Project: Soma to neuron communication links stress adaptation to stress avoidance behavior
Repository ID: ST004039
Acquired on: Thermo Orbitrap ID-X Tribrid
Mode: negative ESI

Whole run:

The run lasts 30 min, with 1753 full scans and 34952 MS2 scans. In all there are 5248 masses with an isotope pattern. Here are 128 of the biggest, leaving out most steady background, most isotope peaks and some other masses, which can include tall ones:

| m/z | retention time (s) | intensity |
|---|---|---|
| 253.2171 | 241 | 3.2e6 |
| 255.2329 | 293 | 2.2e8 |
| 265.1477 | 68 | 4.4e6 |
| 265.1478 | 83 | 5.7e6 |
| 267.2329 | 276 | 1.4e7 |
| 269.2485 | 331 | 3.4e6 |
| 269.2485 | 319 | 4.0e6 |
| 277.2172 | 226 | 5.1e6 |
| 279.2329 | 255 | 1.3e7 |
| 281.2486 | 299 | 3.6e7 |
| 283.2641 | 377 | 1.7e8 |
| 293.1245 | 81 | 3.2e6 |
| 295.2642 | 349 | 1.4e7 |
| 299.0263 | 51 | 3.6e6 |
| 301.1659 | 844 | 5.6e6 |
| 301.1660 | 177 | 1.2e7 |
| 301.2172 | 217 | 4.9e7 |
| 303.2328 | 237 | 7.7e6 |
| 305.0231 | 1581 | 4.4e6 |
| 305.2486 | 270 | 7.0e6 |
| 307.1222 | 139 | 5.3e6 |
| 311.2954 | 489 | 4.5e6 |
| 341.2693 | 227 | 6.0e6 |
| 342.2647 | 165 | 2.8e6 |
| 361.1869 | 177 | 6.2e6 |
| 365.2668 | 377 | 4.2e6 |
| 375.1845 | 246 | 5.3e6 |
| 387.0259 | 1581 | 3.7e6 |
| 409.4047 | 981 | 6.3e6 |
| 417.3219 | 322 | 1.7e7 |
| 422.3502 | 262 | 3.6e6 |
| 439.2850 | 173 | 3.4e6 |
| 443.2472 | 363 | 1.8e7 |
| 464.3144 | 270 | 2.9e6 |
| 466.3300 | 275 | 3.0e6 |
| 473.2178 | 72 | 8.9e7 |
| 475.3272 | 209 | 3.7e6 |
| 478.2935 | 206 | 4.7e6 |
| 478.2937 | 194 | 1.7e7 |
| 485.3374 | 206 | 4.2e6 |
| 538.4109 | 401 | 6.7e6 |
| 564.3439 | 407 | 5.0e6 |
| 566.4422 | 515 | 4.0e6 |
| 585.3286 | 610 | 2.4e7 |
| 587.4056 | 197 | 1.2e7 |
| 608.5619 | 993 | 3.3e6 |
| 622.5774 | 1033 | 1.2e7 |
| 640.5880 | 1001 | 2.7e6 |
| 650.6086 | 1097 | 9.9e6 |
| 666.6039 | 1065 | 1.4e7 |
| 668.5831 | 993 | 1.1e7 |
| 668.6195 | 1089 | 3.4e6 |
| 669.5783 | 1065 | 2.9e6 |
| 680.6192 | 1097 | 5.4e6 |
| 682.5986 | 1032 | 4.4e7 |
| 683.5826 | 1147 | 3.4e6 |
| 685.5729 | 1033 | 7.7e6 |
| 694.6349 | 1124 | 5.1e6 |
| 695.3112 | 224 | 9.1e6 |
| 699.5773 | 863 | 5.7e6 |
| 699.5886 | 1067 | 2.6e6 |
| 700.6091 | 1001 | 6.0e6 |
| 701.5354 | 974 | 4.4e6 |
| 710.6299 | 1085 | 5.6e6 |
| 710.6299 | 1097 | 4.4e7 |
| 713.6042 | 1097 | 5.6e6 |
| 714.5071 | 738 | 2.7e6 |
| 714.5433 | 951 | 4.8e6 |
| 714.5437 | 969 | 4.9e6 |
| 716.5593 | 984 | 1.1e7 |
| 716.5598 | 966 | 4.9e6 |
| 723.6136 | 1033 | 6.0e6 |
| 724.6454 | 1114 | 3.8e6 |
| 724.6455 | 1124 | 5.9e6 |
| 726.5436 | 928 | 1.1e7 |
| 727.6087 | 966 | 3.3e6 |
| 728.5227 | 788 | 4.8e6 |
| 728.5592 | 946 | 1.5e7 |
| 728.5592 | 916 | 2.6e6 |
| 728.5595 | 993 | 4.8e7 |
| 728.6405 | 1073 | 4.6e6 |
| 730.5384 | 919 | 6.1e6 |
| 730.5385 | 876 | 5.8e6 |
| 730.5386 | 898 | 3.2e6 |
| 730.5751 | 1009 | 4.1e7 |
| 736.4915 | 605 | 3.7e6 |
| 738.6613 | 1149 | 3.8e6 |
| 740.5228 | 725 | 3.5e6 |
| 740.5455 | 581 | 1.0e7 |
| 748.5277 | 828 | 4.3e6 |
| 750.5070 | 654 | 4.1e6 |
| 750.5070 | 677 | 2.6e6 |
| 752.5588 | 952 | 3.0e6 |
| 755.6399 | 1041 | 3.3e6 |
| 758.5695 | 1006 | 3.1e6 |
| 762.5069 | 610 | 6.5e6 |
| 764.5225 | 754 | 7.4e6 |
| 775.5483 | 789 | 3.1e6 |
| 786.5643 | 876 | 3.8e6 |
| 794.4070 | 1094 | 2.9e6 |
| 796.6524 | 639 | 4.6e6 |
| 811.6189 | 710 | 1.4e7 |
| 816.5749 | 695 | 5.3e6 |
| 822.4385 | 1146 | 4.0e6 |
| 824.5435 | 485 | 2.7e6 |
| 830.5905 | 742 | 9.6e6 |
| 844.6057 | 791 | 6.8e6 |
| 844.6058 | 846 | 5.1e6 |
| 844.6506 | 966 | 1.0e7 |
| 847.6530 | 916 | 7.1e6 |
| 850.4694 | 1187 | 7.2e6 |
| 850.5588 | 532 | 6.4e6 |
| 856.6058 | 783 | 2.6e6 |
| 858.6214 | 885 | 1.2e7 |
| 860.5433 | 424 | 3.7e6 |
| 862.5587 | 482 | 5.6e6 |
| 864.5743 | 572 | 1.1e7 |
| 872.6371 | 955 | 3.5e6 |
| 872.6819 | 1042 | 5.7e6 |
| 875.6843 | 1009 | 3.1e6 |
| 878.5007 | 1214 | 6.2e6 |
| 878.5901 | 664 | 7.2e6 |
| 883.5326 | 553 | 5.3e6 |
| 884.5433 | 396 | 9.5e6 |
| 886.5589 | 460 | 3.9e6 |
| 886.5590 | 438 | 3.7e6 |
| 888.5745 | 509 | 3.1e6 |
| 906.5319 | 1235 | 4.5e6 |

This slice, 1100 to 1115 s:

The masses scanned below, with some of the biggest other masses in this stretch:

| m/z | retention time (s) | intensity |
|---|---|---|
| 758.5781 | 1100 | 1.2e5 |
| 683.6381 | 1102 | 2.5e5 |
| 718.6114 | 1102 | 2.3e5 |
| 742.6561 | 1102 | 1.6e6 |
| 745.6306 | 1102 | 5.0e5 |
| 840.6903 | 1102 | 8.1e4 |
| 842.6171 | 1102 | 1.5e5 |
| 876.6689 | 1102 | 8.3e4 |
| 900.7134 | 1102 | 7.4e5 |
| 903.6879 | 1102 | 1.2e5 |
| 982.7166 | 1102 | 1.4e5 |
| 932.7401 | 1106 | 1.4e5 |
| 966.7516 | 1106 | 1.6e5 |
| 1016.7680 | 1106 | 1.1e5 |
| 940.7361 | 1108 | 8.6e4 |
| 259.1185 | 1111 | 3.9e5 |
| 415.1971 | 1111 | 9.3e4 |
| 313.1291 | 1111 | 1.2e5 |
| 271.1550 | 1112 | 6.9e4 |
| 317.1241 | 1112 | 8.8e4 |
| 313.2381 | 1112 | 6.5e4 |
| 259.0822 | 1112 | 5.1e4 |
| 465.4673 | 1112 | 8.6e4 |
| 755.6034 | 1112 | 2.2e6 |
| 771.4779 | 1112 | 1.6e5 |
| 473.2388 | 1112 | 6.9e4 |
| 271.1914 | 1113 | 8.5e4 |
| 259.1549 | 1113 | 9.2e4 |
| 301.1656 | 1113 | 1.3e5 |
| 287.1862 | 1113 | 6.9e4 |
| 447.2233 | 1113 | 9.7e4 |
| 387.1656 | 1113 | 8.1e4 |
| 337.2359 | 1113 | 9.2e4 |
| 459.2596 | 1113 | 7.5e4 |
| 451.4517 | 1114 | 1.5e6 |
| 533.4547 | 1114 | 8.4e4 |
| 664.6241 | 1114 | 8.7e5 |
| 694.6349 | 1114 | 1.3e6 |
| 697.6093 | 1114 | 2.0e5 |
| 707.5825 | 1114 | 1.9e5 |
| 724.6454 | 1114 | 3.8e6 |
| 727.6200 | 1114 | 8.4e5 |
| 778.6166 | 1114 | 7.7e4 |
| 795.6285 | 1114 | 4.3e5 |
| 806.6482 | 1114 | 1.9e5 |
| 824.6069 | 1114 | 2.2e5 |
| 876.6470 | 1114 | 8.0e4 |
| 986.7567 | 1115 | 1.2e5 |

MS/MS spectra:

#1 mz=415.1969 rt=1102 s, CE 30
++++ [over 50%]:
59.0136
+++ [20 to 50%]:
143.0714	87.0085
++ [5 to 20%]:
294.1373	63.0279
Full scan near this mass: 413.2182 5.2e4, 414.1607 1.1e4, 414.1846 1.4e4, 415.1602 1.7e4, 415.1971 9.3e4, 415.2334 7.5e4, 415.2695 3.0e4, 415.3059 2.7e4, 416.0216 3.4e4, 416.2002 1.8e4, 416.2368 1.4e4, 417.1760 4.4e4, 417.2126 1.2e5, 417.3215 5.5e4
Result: Tentative composition C20H31O9-. The spectrum may be mixed.

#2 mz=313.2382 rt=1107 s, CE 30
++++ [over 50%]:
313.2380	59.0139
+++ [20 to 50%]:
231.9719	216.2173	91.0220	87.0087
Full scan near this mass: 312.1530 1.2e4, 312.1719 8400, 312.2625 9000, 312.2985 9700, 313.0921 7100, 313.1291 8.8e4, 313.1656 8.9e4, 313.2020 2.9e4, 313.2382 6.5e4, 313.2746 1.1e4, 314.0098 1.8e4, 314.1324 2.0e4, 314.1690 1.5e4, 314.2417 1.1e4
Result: The ion is C18H33O4-.

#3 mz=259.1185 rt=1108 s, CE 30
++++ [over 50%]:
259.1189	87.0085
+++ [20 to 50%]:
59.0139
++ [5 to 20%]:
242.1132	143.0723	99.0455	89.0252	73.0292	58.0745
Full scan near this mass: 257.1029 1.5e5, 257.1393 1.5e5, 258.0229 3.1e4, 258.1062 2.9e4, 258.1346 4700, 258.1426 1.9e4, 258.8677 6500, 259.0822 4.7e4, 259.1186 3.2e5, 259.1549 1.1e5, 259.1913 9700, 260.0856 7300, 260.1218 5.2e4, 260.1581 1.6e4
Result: The ion is C12H19O6-.

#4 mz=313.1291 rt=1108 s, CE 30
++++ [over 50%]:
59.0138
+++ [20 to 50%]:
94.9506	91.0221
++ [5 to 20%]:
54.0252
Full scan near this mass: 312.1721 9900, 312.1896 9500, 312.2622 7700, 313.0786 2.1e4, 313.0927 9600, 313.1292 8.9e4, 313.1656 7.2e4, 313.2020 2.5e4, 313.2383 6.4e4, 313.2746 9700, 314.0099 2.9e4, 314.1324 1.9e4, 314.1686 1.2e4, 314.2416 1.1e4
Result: The ion is C15H21O7-. This ion alone may not settle the call.

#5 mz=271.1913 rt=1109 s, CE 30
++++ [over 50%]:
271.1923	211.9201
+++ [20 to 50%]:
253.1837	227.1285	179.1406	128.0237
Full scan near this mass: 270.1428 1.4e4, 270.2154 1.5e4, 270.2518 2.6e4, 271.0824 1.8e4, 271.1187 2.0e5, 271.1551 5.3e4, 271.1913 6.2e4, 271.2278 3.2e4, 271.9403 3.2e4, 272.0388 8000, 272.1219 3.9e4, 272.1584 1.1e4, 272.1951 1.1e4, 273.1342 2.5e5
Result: Tentative composition C15H27O4-. The spectrum may be mixed.

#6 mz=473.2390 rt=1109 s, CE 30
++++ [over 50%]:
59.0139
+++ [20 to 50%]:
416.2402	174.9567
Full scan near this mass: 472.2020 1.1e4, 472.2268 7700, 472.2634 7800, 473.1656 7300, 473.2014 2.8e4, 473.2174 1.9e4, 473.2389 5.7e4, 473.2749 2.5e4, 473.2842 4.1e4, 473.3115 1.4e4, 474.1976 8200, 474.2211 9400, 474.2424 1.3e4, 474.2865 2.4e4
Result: Tentative composition C23H37O10-. This ion alone may not settle the call. The spectrum may be mixed.

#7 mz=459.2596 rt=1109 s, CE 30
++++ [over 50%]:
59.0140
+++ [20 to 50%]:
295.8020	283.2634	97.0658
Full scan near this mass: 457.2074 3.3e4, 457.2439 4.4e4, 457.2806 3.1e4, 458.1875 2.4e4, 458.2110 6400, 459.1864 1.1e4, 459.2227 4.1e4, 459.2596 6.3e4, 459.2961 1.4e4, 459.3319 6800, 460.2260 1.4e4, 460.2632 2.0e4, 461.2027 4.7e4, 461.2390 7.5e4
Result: Tentative composition C23H39O9-. A better scan would help confirm this. The spectrum may be mixed.

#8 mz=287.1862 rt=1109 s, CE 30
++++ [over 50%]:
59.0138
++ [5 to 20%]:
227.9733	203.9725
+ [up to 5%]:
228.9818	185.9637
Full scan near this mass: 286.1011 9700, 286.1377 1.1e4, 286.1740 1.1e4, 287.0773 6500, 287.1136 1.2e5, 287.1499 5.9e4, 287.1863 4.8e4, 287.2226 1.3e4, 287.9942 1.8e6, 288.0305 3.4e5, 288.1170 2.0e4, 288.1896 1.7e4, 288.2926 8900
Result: Tentative composition C15H27O5-. This ion alone may not settle the call. The spectrum may be mixed.

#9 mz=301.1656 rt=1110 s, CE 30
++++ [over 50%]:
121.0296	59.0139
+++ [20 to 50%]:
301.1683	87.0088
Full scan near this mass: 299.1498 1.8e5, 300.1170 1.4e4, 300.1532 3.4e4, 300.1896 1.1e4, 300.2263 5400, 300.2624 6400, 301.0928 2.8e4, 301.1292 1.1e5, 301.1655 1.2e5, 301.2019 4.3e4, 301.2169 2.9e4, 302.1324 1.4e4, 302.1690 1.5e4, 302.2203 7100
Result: The ion is C15H25O6-.

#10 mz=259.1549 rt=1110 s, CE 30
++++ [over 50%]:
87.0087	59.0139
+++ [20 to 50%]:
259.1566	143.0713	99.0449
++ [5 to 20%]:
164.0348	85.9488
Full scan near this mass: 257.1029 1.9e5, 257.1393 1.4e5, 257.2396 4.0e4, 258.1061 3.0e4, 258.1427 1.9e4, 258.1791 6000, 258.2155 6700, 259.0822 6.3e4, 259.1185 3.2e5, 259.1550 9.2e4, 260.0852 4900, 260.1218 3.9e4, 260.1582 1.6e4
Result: The ion is C13H23O5-.

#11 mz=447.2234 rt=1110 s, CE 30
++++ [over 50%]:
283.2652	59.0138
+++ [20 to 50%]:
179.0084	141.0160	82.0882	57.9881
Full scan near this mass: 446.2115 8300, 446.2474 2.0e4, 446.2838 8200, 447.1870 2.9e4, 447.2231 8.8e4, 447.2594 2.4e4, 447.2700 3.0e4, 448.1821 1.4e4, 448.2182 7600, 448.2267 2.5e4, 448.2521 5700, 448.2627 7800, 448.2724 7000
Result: Tentative composition C21H35O10-. A better scan would help confirm this. The spectrum may be mixed.

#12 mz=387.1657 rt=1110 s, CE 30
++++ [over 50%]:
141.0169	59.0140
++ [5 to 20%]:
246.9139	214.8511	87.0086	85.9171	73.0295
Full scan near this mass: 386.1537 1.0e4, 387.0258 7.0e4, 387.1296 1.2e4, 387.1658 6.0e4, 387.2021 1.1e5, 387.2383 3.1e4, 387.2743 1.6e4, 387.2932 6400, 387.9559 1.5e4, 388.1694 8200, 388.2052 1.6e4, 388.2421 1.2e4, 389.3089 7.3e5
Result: Tentative composition C18H27O9-. A better scan would help confirm this. The spectrum may be mixed.

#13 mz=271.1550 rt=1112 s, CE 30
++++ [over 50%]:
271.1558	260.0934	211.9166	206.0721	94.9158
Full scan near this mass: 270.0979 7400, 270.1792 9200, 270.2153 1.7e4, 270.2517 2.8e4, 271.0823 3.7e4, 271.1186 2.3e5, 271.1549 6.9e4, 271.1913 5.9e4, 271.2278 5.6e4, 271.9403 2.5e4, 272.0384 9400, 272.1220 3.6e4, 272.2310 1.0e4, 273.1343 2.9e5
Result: Tentative composition C14H23O5-. A better scan would help confirm this. The spectrum may be mixed.

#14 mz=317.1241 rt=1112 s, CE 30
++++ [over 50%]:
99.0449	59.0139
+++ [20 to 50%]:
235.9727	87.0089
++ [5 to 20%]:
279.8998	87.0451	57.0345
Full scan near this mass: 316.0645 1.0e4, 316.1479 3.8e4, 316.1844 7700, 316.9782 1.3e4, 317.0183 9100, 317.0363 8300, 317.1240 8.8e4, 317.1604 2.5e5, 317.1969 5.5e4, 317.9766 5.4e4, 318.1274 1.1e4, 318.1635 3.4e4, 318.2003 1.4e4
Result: The ion is C14H21O8-. A better scan would help confirm this. The spectrum may be mixed.

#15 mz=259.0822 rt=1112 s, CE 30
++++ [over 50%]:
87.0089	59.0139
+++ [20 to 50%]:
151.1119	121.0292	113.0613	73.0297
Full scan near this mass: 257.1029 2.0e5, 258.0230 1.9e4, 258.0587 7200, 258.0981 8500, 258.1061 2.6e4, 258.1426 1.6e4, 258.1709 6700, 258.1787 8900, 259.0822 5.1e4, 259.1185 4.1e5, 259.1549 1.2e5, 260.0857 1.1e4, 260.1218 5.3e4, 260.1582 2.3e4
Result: The ion is C11H15O7-.

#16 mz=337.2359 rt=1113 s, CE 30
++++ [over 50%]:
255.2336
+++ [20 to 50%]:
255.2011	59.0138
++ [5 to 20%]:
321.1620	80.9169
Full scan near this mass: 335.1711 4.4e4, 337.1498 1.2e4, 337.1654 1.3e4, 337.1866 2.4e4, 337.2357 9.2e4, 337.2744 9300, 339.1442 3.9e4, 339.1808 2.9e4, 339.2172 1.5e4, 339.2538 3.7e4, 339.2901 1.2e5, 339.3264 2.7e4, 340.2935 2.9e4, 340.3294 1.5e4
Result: Tentative composition C18H34NaO4-. This ion alone may not settle the call.

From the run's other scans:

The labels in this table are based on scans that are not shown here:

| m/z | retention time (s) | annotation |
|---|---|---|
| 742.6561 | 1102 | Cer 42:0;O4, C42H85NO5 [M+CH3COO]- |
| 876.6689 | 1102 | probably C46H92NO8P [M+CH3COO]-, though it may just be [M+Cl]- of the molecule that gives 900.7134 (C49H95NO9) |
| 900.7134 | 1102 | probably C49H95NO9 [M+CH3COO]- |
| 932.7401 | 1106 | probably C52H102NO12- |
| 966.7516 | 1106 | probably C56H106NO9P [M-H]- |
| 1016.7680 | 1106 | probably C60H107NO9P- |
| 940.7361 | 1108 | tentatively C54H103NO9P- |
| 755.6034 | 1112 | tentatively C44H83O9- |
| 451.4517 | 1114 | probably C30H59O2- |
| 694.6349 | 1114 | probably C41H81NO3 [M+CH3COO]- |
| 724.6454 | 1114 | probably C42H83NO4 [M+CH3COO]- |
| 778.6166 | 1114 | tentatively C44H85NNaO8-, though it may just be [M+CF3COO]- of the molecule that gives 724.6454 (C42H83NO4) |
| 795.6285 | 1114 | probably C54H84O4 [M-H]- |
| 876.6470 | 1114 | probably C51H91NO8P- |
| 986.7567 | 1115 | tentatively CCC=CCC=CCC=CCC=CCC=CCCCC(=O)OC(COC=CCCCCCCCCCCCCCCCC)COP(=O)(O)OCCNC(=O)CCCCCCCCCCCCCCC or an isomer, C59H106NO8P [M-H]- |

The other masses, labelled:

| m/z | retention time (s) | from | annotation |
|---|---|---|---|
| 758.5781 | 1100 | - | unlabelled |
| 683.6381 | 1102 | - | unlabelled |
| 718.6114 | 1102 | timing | probably [M+Cl]- of the molecule that gives 742.6561 (Cer 42:0;O4) |
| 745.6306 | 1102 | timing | probably [M+NO3]- of the molecule that gives 742.6561 (Cer 42:0;O4) |
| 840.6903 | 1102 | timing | probably [M-H]- of the molecule that gives 900.7134 (C49H95NO9) |
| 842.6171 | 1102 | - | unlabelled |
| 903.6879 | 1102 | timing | probably [M+NO3]- of the molecule that gives 900.7134 (C49H95NO9) |
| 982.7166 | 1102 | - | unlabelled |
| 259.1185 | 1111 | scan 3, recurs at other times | C12H19O6- (perhaps background, or a peak's tail) |
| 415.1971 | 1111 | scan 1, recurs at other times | tentatively C20H31O9- (the spectrum may be mixed) (perhaps background, or a peak's tail) |
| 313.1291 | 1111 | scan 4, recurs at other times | probably C15H21O7- (perhaps background, or a peak's tail) |
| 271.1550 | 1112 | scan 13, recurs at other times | tentatively C14H23O5- (the spectrum may be mixed) (perhaps background, or a peak's tail) |
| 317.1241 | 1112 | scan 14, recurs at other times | probably C14H21O8- (the spectrum may be mixed) (perhaps background, or a peak's tail) |
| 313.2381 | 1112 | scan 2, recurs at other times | C18H33O4- (perhaps background, or a peak's tail) |
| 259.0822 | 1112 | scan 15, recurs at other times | C11H15O7- (perhaps background, or a peak's tail) |
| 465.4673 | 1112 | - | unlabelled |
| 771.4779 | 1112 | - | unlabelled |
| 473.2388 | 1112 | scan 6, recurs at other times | tentatively C23H37O10- (the spectrum may be mixed) (perhaps background, or a peak's tail) |
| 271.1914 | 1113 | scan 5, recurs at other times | tentatively C15H27O4- (the spectrum may be mixed) (perhaps background, or a peak's tail) |
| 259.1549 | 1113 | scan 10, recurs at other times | C13H23O5- (perhaps background, or a peak's tail) |
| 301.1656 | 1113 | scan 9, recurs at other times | C15H25O6- (perhaps background, or a peak's tail) |
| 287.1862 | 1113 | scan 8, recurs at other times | tentatively C15H27O5- (the spectrum may be mixed) (perhaps background, or a peak's tail) |
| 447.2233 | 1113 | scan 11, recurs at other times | tentatively C21H35O10- (the spectrum may be mixed) (perhaps background, or a peak's tail) |
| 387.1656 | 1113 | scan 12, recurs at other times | tentatively C18H27O9- (the spectrum may be mixed) (perhaps background, or a peak's tail) |
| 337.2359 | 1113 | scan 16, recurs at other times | tentatively C18H34NaO4- (perhaps background, or a peak's tail) |
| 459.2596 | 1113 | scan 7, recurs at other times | tentatively C23H39O9- (the spectrum may be mixed) (perhaps background, or a peak's tail) |
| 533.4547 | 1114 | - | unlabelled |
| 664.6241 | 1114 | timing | probably [M-H]- of the molecule that gives 724.6454 (C42H83NO4) |
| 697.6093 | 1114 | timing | probably [M+NO3]- of the molecule that gives 694.6349 (C41H81NO3) |
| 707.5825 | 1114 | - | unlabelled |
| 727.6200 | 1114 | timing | probably [M+NO3]- of the molecule that gives 724.6454 (C42H83NO4) |
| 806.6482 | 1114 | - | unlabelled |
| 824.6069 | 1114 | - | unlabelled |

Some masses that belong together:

- At 1102 s, 3 masses probably come from one molecule, Cer 42:0;O4 (C42H85NO5): 742.6561 [M+CH3COO]-, 718.6114 [M+Cl]- and 745.6306 [M+NO3]-.
- At 1102 s, 3 masses probably come from one molecule, C49H95NO9: 900.7134 [M+CH3COO]-, 840.6903 [M-H]- and 903.6879 [M+NO3]-.
- At 1114 s, 3 masses probably come from one molecule, C42H83NO4: 724.6454 [M+CH3COO]-, 664.6241 [M-H]- and 727.6200 [M+NO3]-.
- At 1114 s, 2 masses probably come from one molecule, C41H81NO3: 694.6349 [M+CH3COO]- and 697.6093 [M+NO3]-.